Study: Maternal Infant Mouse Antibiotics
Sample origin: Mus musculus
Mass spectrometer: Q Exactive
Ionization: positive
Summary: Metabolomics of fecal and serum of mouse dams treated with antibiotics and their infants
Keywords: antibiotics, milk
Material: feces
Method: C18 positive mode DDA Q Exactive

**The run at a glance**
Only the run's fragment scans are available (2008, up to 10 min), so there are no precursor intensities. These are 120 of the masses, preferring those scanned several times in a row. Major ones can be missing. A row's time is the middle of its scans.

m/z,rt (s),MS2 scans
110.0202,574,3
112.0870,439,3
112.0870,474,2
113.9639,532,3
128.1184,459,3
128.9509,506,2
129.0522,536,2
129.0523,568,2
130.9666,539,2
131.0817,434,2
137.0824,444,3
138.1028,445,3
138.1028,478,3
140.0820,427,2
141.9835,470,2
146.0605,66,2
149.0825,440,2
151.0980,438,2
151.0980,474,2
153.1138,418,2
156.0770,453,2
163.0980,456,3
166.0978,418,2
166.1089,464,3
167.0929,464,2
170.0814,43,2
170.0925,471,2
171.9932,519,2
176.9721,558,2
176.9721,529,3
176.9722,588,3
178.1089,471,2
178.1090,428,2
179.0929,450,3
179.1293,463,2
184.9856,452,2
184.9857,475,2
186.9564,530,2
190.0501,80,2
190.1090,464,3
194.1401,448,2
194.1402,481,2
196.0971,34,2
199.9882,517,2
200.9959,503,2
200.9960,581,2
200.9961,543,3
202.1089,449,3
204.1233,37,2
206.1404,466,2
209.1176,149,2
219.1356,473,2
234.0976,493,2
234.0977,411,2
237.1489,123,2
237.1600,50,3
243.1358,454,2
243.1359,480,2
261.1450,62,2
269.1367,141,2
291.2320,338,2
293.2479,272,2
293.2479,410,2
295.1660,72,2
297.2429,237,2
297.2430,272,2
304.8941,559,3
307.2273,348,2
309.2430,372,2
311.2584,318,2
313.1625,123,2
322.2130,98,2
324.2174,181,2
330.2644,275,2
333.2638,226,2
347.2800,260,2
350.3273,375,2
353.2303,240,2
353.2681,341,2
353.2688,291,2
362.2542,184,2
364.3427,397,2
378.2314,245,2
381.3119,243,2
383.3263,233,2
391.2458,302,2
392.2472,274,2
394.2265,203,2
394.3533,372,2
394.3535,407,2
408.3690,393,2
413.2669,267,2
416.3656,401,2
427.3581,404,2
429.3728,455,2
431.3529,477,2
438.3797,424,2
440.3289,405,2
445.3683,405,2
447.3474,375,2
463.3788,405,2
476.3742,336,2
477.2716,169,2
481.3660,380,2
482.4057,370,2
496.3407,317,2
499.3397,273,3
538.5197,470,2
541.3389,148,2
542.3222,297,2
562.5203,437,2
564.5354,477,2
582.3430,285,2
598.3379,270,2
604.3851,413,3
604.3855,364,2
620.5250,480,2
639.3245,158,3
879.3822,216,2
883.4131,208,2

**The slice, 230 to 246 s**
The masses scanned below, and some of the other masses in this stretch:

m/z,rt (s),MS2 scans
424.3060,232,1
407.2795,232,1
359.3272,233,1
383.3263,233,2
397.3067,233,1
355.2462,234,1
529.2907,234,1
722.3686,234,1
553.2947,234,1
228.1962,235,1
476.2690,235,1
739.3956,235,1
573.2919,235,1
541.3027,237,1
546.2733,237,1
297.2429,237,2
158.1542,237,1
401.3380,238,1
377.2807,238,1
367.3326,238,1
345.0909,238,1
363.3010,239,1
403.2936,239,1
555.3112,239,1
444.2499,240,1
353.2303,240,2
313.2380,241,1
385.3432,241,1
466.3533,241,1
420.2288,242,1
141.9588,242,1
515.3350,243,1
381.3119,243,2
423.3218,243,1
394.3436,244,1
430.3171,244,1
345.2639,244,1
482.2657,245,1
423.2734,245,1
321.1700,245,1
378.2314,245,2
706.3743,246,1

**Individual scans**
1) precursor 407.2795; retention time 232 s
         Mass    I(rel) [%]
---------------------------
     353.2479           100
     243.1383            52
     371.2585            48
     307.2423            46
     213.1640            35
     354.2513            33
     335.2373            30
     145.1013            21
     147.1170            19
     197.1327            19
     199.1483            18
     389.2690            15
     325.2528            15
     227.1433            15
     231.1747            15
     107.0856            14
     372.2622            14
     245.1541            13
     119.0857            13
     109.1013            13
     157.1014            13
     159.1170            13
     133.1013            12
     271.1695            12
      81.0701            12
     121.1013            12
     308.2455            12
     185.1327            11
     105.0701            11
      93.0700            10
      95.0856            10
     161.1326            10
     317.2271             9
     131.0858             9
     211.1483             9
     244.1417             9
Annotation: C24H38O5, seen as [M+H]+. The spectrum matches 3-alpha-7-beta-12-keto, CC(CCC(=O)O)C1CCC2C3C(O)CC4CC(O)CCC4(C)C3CC(=O)C12C (MSI level 2). Class: Lipids and lipid-like molecules > Steroids and steroid derivatives.
Assigned peaks: 81.0701: C6H9+; 93.0700: C7H9+; 95.0856: C7H11+; 105.0701: C8H9+; 107.0856: C8H11+; 109.1013: C8H13+; 119.0857: C9H11+; 131.0858: C10H11+; 133.1013: C10H13+; 145.1013: C11H13+; 147.1170: C11H15+; 157.1014: C12H13+; 159.1170: C12H15+; 161.1326: C12H17+; 185.1327: C14H17+; 197.1327: C15H17+; 199.1483: C15H19+; 211.1483: C16H19+; 213.1640: C16H21+; 231.1747: C16H23O+; 245.1541: C16H21O2+; 307.2423: C23H31+; 317.2271: C24H29+; 325.2528: C23H33O+; 335.2373: C24H31O+; 353.2479: C24H33O2+ (3 H2O lost); 371.2585: C24H35O3+ (2 H2O lost); 389.2690: C24H37O4+ (H2O lost)

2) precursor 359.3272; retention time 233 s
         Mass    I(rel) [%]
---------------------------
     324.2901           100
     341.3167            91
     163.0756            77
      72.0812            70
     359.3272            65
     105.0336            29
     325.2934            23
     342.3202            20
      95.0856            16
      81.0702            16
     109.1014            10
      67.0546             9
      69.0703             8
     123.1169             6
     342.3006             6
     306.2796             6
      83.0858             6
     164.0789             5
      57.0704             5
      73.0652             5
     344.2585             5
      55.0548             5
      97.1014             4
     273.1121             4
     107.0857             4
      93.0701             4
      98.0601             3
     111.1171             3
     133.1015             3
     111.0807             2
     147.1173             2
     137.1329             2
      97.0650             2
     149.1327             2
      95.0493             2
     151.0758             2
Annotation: C20H43N2O3+; most likely C20H42N2O3 as [M+H]+. No structure assigned.
Assigned peaks: 55.0548: C4H7+; 57.0704: C4H9+; 67.0546: C5H7+; 69.0703: C5H9+; 72.0812: C4H10N+; 73.0652: C4H9O+; 81.0702: C6H9+; 83.0858: C6H11+; 95.0856: C7H11+; 97.1014: C7H13+; 105.0336: C7H5O+; 109.1014: C8H13+; 123.1169: C9H15+; 306.2796: C20H36NO+ (2 H2O + NH3 lost); 324.2901: C20H38NO2+ (H2O + NH3 lost); 341.3167: C20H41N2O2+ (H2O lost); 342.3006: C20H40NO3+ (NH3 lost); 359.3272: C20H43N2O3+ precursor
Structure candidates for C20H42N2O3 [M+H]+, most likely first: NCCCCNC(=O)CCCCCCCCC(O)CCCCCCO (in silico), p=6%; NCCCCNC(=O)CCCCCCCC(O)CCCCCCCO (in silico), p=5%; something else, p=89%

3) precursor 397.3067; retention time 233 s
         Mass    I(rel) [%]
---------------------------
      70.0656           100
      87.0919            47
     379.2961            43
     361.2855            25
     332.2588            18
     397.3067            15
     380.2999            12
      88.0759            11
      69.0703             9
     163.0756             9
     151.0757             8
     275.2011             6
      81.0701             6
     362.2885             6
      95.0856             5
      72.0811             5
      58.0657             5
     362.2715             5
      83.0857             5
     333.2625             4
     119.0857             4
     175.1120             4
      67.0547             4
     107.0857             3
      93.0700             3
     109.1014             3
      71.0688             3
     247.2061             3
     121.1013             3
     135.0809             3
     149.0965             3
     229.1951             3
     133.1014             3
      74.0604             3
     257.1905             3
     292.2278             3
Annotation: Best ion formula, uncertain: C22H41N2O4+.
Assigned peaks: 58.0657: C3H8N+; 69.0703: C5H9+; 70.0656: C4H8N+; 72.0811: C4H10N+; 81.0701: C6H9+; 83.0857: C6H11+; 87.0919: C4H11N2+; 88.0759: C4H10NO+; 95.0856: C7H11+; 119.0857: C9H11+; 151.0757: C9H11O2+; 163.0756: C10H11O2+; 175.1120: C12H15O+; 332.2588: C21H34NO2+; 361.2855: C22H37N2O2+ (2 H2O lost); 379.2961: C22H39N2O3+ (H2O lost); 397.3067: C22H41N2O4+ precursor

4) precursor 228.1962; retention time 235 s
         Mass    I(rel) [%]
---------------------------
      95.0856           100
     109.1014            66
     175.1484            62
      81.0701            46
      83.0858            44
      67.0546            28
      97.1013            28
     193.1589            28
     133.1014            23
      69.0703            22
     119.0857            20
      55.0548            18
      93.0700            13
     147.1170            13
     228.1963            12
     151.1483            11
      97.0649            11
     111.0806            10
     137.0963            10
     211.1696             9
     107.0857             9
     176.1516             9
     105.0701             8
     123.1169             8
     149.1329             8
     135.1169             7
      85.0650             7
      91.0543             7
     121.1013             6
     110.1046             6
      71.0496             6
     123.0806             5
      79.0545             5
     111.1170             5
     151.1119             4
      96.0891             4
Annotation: The ion is C13H26NO2+. Likely class: Fatty Acyls.
Assigned peaks: 55.0548: C4H7+; 67.0546: C5H7+; 69.0703: C5H9+; 71.0496: C4H7O+; 79.0545: C6H7+; 81.0701: C6H9+; 83.0858: C6H11+; 85.0650: C5H9O+; 91.0543: C7H7+; 93.0700: C7H9+; 95.0856: C7H11+; 97.0649: C6H9O+; 97.1013: C7H13+; 105.0701: C8H9+; 107.0857: C8H11+; 109.1014: C8H13+; 111.0806: C7H11O+; 111.1170: C8H15+; 119.0857: C9H11+; 123.0806: C8H11O+; 123.1169: C9H15+; 133.1014: C10H13+; 135.1169: C10H15+; 147.1170: C11H15+; 149.1329: C11H17+; 151.1119: C10H15O+; 151.1483: C11H19+ (C2H7NO2 lost); 175.1484: C13H19+ (2 H2O + NH3 lost); 193.1589: C13H21O+ (H2O + NH3 lost); 211.1696: C13H23O2+ (NH3 lost); 228.1963: C13H26NO2+ precursor

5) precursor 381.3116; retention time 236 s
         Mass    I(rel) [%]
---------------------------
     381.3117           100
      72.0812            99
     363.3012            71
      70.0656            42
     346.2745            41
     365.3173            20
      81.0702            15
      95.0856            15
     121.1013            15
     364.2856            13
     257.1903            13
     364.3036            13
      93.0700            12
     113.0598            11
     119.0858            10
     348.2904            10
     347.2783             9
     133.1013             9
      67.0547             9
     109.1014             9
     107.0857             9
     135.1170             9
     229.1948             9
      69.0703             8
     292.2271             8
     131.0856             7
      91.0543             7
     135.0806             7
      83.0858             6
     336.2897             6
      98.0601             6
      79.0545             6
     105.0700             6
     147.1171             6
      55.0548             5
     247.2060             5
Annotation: C22H41N2O3+; most likely C22H40N2O3 as [M+H]+. No structure assigned.
Assigned peaks: 55.0548: C4H7+; 67.0547: C5H7+; 69.0703: C5H9+; 70.0656: C4H8N+; 72.0812: C4H10N+; 79.0545: C6H7+; 81.0702: C6H9+; 83.0858: C6H11+; 91.0543: C7H7+; 93.0700: C7H9+; 95.0856: C7H11+; 98.0601: C5H8NO+; 105.0700: C8H9+; 107.0857: C8H11+; 109.1014: C8H13+; 113.0598: C6H9O2+; 119.0858: C9H11+; 131.0856: C10H11+; 133.1013: C10H13+; 135.0806: C9H11O+; 135.1170: C10H15+; 147.1171: C11H15+; 247.2060: C17H27O+; 292.2271: C18H30NO2+ (C4H11NO lost); 336.2897: C21H38NO2+ (CH3NO lost); 346.2745: C22H36NO2+ (H2O + NH3 lost); 363.3012: C22H39N2O2+ (H2O lost); 364.2856: C22H38NO3+ (NH3 lost); 381.3117: C22H41N2O3+ precursor
Structure candidates for C22H40N2O3 [M+H]+, most likely first: CCCCCC(O)C=CC1CCC(=O)C1CCCCC(=O)NCCCCN (in silico), p=10%; something else, p=90%

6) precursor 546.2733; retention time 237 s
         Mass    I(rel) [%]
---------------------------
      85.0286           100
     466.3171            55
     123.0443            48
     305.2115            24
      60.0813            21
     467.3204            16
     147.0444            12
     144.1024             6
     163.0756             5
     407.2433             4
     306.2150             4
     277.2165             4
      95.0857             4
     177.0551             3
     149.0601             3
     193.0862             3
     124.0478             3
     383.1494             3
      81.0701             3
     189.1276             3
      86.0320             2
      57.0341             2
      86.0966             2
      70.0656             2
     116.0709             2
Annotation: C26H44NO9S+; most likely C26H43NO9S as [M+H]+. No structure assigned.
Assigned peaks: 60.0813: C3H10N+; 85.0286: C4H5O2+; 123.0443: C7H7O2+; 144.1024: C7H14NO2+; 147.0444: C9H7O2+; 163.0756: C10H11O2+; 305.2115: C19H29O3+; 407.2433: C23H35O6+; 466.3171: C26H44NO6+ (SO3 lost)
Structure candidates for C26H43NO9S [M+H]+, most likely first: C[N+](C)(C)CC(CC(=O)[O-])OC(=O)CCCCCCCCCCCCc1cc(O)cc(OS(=O)(=O)O)c1 (in silico), p=22%; something else, p=78%

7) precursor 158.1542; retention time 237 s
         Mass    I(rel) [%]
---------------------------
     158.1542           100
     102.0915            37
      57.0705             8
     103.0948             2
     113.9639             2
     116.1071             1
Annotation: C9H20NO+; most likely C9H19NO as [M+H]+. No structure assigned.
Assigned peaks: 57.0705: C4H9+; 102.0915: C5H12NO+ (C4H8 lost); 158.1542: C9H20NO+ precursor

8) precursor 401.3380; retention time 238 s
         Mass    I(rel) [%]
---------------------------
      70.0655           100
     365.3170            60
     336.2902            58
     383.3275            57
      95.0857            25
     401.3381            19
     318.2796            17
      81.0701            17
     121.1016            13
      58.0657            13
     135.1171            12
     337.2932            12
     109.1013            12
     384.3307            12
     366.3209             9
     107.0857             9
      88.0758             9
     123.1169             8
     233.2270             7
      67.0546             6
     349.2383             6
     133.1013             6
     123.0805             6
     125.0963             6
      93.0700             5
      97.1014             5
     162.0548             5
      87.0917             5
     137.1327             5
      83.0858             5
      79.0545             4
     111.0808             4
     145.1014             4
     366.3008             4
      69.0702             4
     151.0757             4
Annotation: C22H45N2O4+; most likely C22H44N2O4 as [M+H]+. No structure assigned.
Assigned peaks: 58.0657: C3H8N+; 67.0546: C5H7+; 70.0655: C4H8N+; 79.0545: C6H7+; 81.0701: C6H9+; 83.0858: C6H11+; 87.0917: C4H11N2+; 88.0758: C4H10NO+; 93.0700: C7H9+; 95.0857: C7H11+; 97.1014: C7H13+; 107.0857: C8H11+; 109.1013: C8H13+; 111.0808: C7H11O+; 123.0805: C8H11O+; 123.1169: C9H15+; 125.0963: C8H13O+; 133.1013: C10H13+; 135.1171: C10H15+; 137.1327: C10H17+; 145.1014: C11H13+; 318.2796: C21H36NO+; 336.2902: C21H38NO2+; 365.3170: C22H41N2O2+ (2 H2O lost); 366.3008: C22H40NO3+ (H2O + NH3 lost); 383.3275: C22H43N2O3+ (H2O lost); 401.3381: C22H45N2O4+ precursor

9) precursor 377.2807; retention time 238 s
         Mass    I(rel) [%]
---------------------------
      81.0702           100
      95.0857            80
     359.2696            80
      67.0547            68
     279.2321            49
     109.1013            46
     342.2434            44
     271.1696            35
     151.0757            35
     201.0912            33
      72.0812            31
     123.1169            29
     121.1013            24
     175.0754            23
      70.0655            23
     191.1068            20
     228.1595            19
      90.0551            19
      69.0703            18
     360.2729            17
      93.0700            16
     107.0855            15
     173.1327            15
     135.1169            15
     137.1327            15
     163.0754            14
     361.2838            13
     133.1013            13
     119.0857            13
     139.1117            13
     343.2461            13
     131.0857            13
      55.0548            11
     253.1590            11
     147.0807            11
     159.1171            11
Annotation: Best ion formula, uncertain: C22H37N2O3+.
Assigned peaks: 55.0548: C4H7+; 67.0547: C5H7+; 69.0703: C5H9+; 70.0655: C4H8N+; 72.0812: C4H10N+; 81.0702: C6H9+; 90.0551: C3H8NO2+; 93.0700: C7H9+; 95.0857: C7H11+; 107.0855: C8H11+; 109.1013: C8H13+; 119.0857: C9H11+; 123.1169: C9H15+; 131.0857: C10H11+; 133.1013: C10H13+; 135.1169: C10H15+; 137.1327: C10H17+; 139.1117: C9H15O+; 147.0807: C10H11O+; 151.0757: C9H11O2+; 159.1171: C12H15+; 163.0754: C10H11O2+; 173.1327: C13H17+; 175.0754: C11H11O2+; 191.1068: C12H15O2+; 201.0912: C13H13O2+; 228.1595: C12H22NO3+; 279.2321: C18H31O2+ (C4H6N2O lost); 342.2434: C22H32NO2+ (H2O + NH3 lost); 359.2696: C22H35N2O2+ (H2O lost)

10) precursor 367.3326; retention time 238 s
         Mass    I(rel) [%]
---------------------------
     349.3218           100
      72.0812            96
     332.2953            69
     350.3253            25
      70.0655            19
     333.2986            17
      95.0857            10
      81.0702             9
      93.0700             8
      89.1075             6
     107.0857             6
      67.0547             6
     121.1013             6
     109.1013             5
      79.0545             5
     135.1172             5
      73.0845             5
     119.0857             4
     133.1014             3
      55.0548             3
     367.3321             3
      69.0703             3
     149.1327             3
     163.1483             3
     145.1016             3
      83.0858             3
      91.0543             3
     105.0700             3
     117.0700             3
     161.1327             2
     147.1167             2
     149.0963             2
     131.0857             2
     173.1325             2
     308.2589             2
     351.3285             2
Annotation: The ion is C22H43N2O2+.
Assigned peaks: 67.0547: C5H7+; 70.0655: C4H8N+; 72.0812: C4H10N+; 79.0545: C6H7+; 81.0702: C6H9+; 89.1075: C4H13N2+; 93.0700: C7H9+; 95.0857: C7H11+; 107.0857: C8H11+; 109.1013: C8H13+; 119.0857: C9H11+; 135.1172: C10H15+; 332.2953: C22H38NO+ (H2O + NH3 lost); 349.3218: C22H41N2O+ (H2O lost); 367.3321: C22H43N2O2+ precursor

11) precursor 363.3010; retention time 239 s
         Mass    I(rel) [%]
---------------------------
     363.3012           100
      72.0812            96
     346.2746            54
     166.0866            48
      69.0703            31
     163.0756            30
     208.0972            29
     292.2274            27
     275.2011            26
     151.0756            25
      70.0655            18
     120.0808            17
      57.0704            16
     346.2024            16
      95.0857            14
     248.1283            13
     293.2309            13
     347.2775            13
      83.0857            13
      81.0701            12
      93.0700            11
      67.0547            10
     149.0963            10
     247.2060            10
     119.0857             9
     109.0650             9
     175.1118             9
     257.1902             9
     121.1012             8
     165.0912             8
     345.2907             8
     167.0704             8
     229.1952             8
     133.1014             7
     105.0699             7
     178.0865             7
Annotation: Elutes with scan 5, and together they fit one molecule, C22H40N2O3, as [M+H]+ there and [M+H-H2O]+ here. The ion is then C22H39N2O2+.
Assigned peaks: 57.0704: C4H9+; 67.0547: C5H7+; 69.0703: C5H9+; 70.0655: C4H8N+; 72.0812: C4H10N+; 81.0701: C6H9+; 83.0857: C6H11+; 93.0700: C7H9+; 95.0857: C7H11+; 105.0699: C8H9+; 109.0650: C7H9O+; 119.0857: C9H11+; 120.0808: C8H10N+; 133.1014: C10H13+; 149.0963: C10H13O+; 151.0756: C9H11O2+; 163.0756: C10H11O2+; 165.0912: C10H13O2+; 166.0866: C9H12NO2+; 175.1118: C12H15O+; 178.0865: C10H12NO2+; 229.1952: C17H25+; 247.2060: C17H27O+; 275.2011: C18H27O2+ (C4H12N2 lost); 292.2274: C18H30NO2+ (C4H9N lost); 345.2907: C22H37N2O+ (H2O lost); 346.2746: C22H36NO2+ (NH3 lost); 363.3012: C22H39N2O2+ precursor

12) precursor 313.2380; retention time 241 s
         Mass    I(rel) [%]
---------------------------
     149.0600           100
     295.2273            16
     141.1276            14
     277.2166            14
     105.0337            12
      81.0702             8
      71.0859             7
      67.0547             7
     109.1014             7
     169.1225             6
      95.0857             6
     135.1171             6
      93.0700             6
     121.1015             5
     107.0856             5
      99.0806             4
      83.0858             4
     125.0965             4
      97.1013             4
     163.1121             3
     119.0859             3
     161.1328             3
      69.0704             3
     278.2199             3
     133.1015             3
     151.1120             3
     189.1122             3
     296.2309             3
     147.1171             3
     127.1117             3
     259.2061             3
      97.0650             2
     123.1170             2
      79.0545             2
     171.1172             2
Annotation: C18H33O4+; most likely C18H32O4 as [M+H]+. No structure assigned.
Assigned peaks: 67.0547: C5H7+; 71.0859: C5H11+; 81.0702: C6H9+; 83.0858: C6H11+; 93.0700: C7H9+; 95.0857: C7H11+; 99.0806: C6H11O+; 105.0337: C7H5O+; 107.0856: C8H11+; 109.1014: C8H13+; 135.1171: C10H15+; 141.1276: C9H17O+; 149.0600: C9H9O2+; 169.1225: C10H17O2+; 277.2166: C18H29O2+ (2 H2O lost); 295.2273: C18H31O3+ (H2O lost)

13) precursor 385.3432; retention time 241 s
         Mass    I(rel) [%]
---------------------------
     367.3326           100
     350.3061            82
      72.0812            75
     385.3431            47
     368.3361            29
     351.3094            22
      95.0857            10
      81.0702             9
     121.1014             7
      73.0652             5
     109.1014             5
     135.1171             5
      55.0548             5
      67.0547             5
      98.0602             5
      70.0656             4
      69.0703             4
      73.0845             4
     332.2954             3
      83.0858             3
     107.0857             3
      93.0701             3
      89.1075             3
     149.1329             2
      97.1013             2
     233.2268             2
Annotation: C22H45N2O3+; most likely C22H44N2O3 as [M+H]+. No structure assigned.
Assigned peaks: 55.0548: C4H7+; 67.0547: C5H7+; 69.0703: C5H9+; 70.0656: C4H8N+; 72.0812: C4H10N+; 73.0652: C4H9O+; 81.0702: C6H9+; 95.0857: C7H11+; 98.0602: C5H8NO+; 109.1014: C8H13+; 135.1171: C10H15+; 350.3061: C22H40NO2+ (H2O + NH3 lost); 367.3326: C22H43N2O2+ (H2O lost); 385.3431: C22H45N2O3+ precursor

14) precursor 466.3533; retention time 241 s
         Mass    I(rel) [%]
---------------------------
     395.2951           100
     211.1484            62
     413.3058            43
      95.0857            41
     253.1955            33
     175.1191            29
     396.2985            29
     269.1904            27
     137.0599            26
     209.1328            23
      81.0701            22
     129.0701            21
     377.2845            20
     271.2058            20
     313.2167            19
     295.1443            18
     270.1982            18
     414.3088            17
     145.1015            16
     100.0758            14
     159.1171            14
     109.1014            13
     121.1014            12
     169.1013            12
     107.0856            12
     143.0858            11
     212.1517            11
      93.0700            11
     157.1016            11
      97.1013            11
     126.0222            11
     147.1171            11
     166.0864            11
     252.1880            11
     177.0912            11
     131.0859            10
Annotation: C27H48NO5+; most likely C27H44O5 as [M+NH4]+. No structure assigned. Likely class: Steroids and steroid derivatives.
Assigned peaks: 81.0701: C6H9+; 93.0700: C7H9+; 95.0857: C7H11+; 97.1013: C7H13+; 107.0856: C8H11+; 109.1014: C8H13+; 129.0701: C10H9+; 131.0859: C10H11+; 137.0599: C8H9O2+; 143.0858: C11H11+; 145.1015: C11H13+; 147.1171: C11H15+; 157.1016: C12H13+; 159.1171: C12H15+; 166.0864: C9H12NO2+; 169.1013: C13H13+; 177.0912: C11H13O2+; 209.1328: C16H17+; 211.1484: C16H19+; 252.1880: C19H24+•; 253.1955: C19H25+; 377.2845: C27H37O+; 395.2951: C27H39O2+; 413.3058: C27H41O3+ (2 H2O + NH3 lost)
Structure candidates for C27H44O5 [M+NH4]+, most likely first: 7beta,12alpha-Dihydroxy-3-oxo-5beta-cholestan-26-oic acid, CC(CCCC(C)C1CCC2C3C(O)CC4CC(=O)CCC4(C)C3CC(O)C12C)C(=O)O, p=9%; CC(C)CC1(O)CC(C)C2C1C(=O)C1C3C(O)C(O)C4CC(O)CCC4(C)C3CCC12C, p=4%; something else, p=87%

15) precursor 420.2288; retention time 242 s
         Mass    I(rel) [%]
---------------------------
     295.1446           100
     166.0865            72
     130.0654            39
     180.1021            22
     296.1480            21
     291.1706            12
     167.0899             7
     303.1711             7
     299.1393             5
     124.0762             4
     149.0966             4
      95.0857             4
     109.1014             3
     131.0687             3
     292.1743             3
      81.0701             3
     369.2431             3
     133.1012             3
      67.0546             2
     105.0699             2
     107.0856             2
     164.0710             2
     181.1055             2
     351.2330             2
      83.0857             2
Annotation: C25H30N3O3+; most likely C25H29N3O3 as [M+H]+. No structure assigned.
Assigned peaks: 130.0654: C9H8N+; 166.0865: C9H12NO2+; 180.1021: C10H14NO2+; 291.1706: C16H23N2O3+; 295.1446: C18H19N2O2+; 299.1393: C17H19N2O3+; 303.1711: C17H23N2O3+

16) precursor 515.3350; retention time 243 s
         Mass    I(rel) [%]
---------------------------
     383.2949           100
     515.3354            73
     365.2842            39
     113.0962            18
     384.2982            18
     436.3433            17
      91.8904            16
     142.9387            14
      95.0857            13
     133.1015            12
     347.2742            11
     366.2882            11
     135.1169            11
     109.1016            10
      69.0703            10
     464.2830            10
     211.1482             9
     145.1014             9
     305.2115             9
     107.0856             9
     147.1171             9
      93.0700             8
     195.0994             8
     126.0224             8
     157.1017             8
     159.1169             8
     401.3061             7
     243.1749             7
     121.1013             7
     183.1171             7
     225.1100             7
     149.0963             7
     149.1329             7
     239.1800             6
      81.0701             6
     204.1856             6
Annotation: Best ion formula, uncertain: C29H48NaO6+.
Assigned peaks: 69.0703: C5H9+; 81.0701: C6H9+; 93.0700: C7H9+; 95.0857: C7H11+; 107.0856: C8H11+; 109.1016: C8H13+; 113.0962: C7H13O+; 133.1015: C10H13+; 135.1169: C10H15+; 145.1014: C11H13+; 147.1171: C11H15+; 149.0963: C10H13O+; 149.1329: C11H17+; 157.1017: C12H13+; 159.1169: C12H15+; 183.1171: C14H15+; 195.0994: C9H16NaO3+; 211.1482: C16H19+; 225.1100: C10H18NaO4+; 239.1800: C18H23+; 243.1749: C17H23O+; 305.2115: C19H29O3+; 347.2742: C26H35+; 365.2842: C26H37O+; 383.2949: C26H39O2+; 401.3061: C26H41O3+; 515.3354: C29H48NaO6+ precursor

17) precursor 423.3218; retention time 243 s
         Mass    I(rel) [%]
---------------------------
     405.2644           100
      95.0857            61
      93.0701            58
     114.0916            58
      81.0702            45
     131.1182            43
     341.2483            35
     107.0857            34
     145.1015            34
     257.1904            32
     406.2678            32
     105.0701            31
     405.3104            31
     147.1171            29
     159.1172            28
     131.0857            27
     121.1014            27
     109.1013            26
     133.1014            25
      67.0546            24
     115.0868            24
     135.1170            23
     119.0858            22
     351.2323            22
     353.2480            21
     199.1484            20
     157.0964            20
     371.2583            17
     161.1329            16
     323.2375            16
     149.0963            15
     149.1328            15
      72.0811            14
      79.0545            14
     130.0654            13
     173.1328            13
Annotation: C24H43N2O4+; most likely C24H42N2O4 as [M+H]+. No structure assigned. A better scan would help confirm this.
Assigned peaks: 67.0546: C5H7+; 72.0811: C4H10N+; 79.0545: C6H7+; 81.0702: C6H9+; 93.0701: C7H9+; 95.0857: C7H11+; 105.0701: C8H9+; 107.0857: C8H11+; 109.1013: C8H13+; 114.0916: C6H12NO+; 115.0868: C5H11N2O+; 119.0858: C9H11+; 130.0654: C9H8N+; 131.0857: C10H11+; 131.1182: C6H15N2O+; 133.1014: C10H13+; 135.1170: C10H15+; 145.1015: C11H13+; 147.1171: C11H15+; 149.0963: C10H13O+; 149.1328: C11H17+; 157.0964: C7H13N2O2+; 159.1172: C12H15+; 161.1329: C12H17+; 173.1328: C13H17+; 199.1484: C15H19+; 323.2375: C23H31O+; 341.2483: C23H33O2+

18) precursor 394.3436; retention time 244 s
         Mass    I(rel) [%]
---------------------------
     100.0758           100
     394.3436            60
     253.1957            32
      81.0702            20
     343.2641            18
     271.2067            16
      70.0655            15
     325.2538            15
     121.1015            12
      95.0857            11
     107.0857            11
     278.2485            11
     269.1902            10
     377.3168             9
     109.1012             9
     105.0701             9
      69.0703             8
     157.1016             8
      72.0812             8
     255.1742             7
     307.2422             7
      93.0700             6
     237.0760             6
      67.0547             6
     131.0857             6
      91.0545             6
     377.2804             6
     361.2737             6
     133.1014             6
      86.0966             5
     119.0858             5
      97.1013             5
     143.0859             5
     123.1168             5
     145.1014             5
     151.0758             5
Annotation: Best ion formula, uncertain: C23H44N3O2+.
Assigned peaks: 67.0547: C5H7+; 69.0703: C5H9+; 70.0655: C4H8N+; 72.0812: C4H10N+; 81.0702: C6H9+; 86.0966: C5H12N+; 91.0545: C7H7+; 93.0700: C7H9+; 95.0857: C7H11+; 97.1013: C7H13+; 100.0758: C5H10NO+; 105.0701: C8H9+; 107.0857: C8H11+; 109.1012: C8H13+; 119.0858: C9H11+; 123.1168: C9H15+; 131.0857: C10H11+; 133.1014: C10H13+; 143.0859: C11H11+; 145.1014: C11H13+; 151.0758: C9H11O2+; 157.1016: C12H13+; 278.2485: C18H32NO+; 377.3168: C23H41N2O2+ (NH3 lost); 394.3436: C23H44N3O2+ precursor
Structure candidates for C23H43N3O2 [M+H]+, most likely first: CCCCCC=CCC=CCCCC(=O)NCCCCNCCCNC(C)=O (in silico), p=12%; something else, p=88%

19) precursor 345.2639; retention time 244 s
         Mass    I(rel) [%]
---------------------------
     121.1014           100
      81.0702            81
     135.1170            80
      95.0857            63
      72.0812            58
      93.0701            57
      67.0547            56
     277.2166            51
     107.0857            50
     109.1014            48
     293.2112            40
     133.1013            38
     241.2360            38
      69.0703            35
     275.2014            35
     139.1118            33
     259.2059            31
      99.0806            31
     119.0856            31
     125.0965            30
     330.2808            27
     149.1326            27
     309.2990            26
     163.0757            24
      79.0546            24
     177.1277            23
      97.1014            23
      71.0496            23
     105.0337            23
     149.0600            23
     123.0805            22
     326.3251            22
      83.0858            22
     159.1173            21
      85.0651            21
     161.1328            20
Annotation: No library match. No confident formula. Small ions: 139.1118 C9H15O+, 135.1170 C10H15+, 133.1013 C10H13+, 125.0965 C8H13O+, 123.0805 C8H11O+, 119.0856 C9H11+, 109.1014 C8H13+, 107.0857 C8H11+, 99.0806 C6H11O+, 97.1014 C7H13+, 95.0857 C7H11+, 93.0701 C7H9+, 85.0651 C5H9O+, 83.0858 C6H11+, 81.0702 C6H9+, 79.0546 C6H7+, 72.0812 C4H10N+, 71.0496 C4H7O+, 69.0703 C5H9+, 67.0547 C5H7+.

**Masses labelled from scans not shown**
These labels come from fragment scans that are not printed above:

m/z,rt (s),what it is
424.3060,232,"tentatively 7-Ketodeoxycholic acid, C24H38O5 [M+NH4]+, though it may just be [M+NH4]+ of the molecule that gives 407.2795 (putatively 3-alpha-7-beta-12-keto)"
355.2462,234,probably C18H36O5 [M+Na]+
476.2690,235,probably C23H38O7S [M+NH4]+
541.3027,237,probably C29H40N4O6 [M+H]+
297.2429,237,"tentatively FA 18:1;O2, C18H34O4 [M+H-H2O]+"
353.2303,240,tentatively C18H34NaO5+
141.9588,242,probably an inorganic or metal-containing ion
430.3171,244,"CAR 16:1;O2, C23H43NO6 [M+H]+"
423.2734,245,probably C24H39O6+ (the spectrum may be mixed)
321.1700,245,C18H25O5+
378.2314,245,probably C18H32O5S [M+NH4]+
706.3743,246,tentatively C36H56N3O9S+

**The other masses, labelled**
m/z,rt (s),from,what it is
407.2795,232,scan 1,"putatively 3-alpha-7-beta-12-keto, C24H38O5 [M+H]+"
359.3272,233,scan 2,probably C20H42N2O3 [M+H]+
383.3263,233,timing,probably [M+H-H2O]+ of the molecule that gives 401.3380 (C22H44N2O4)
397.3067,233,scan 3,tentatively C22H41N2O4+
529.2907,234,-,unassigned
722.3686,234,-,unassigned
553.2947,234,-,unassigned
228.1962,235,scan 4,C13H26NO2+
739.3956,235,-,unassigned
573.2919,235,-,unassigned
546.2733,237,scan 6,probably C26H43NO9S [M+H]+
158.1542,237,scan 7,probably C9H19NO [M+H]+
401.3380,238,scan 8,probably C22H44N2O4 [M+H]+
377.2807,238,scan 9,tentatively C22H37N2O3+
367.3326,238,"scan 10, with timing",probably [M+H-H2O]+ of the molecule that gives 385.3432 (C22H44N2O3)
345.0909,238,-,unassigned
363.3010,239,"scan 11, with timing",probably [M+H-H2O]+ of the molecule that gives 381.3119 (C22H40N2O3)
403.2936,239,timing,probably [M+Na]+ of the molecule that gives 381.3119 (C22H40N2O3)
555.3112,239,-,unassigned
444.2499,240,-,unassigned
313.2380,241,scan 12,probably C18H32O4 [M+H]+
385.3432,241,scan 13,probably C22H44N2O3 [M+H]+
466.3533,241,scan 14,probably C27H44O5 [M+NH4]+
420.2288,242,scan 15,probably C25H29N3O3 [M+H]+
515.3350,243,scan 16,tentatively C29H48NaO6+
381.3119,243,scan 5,probably C22H40N2O3 [M+H]+
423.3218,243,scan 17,probably C24H42N2O4 [M+H]+
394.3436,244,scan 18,tentatively C23H44N3O2+
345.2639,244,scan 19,unassigned
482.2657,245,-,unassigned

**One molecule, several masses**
- At 238 s, 2 masses probably come from one molecule, C22H44N2O4: 401.3380 [M+H]+ and 383.3263 [M+H-H2O]+.
- At 241 s, 2 masses probably come from one molecule, C22H44N2O3: 385.3432 [M+H]+ and 367.3326 [M+H-H2O]+.
- At 243 s, 3 masses probably come from one molecule, C22H40N2O3: 381.3119 [M+H]+, 403.2936 [M+Na]+ and 363.3010 [M+H-H2O]+.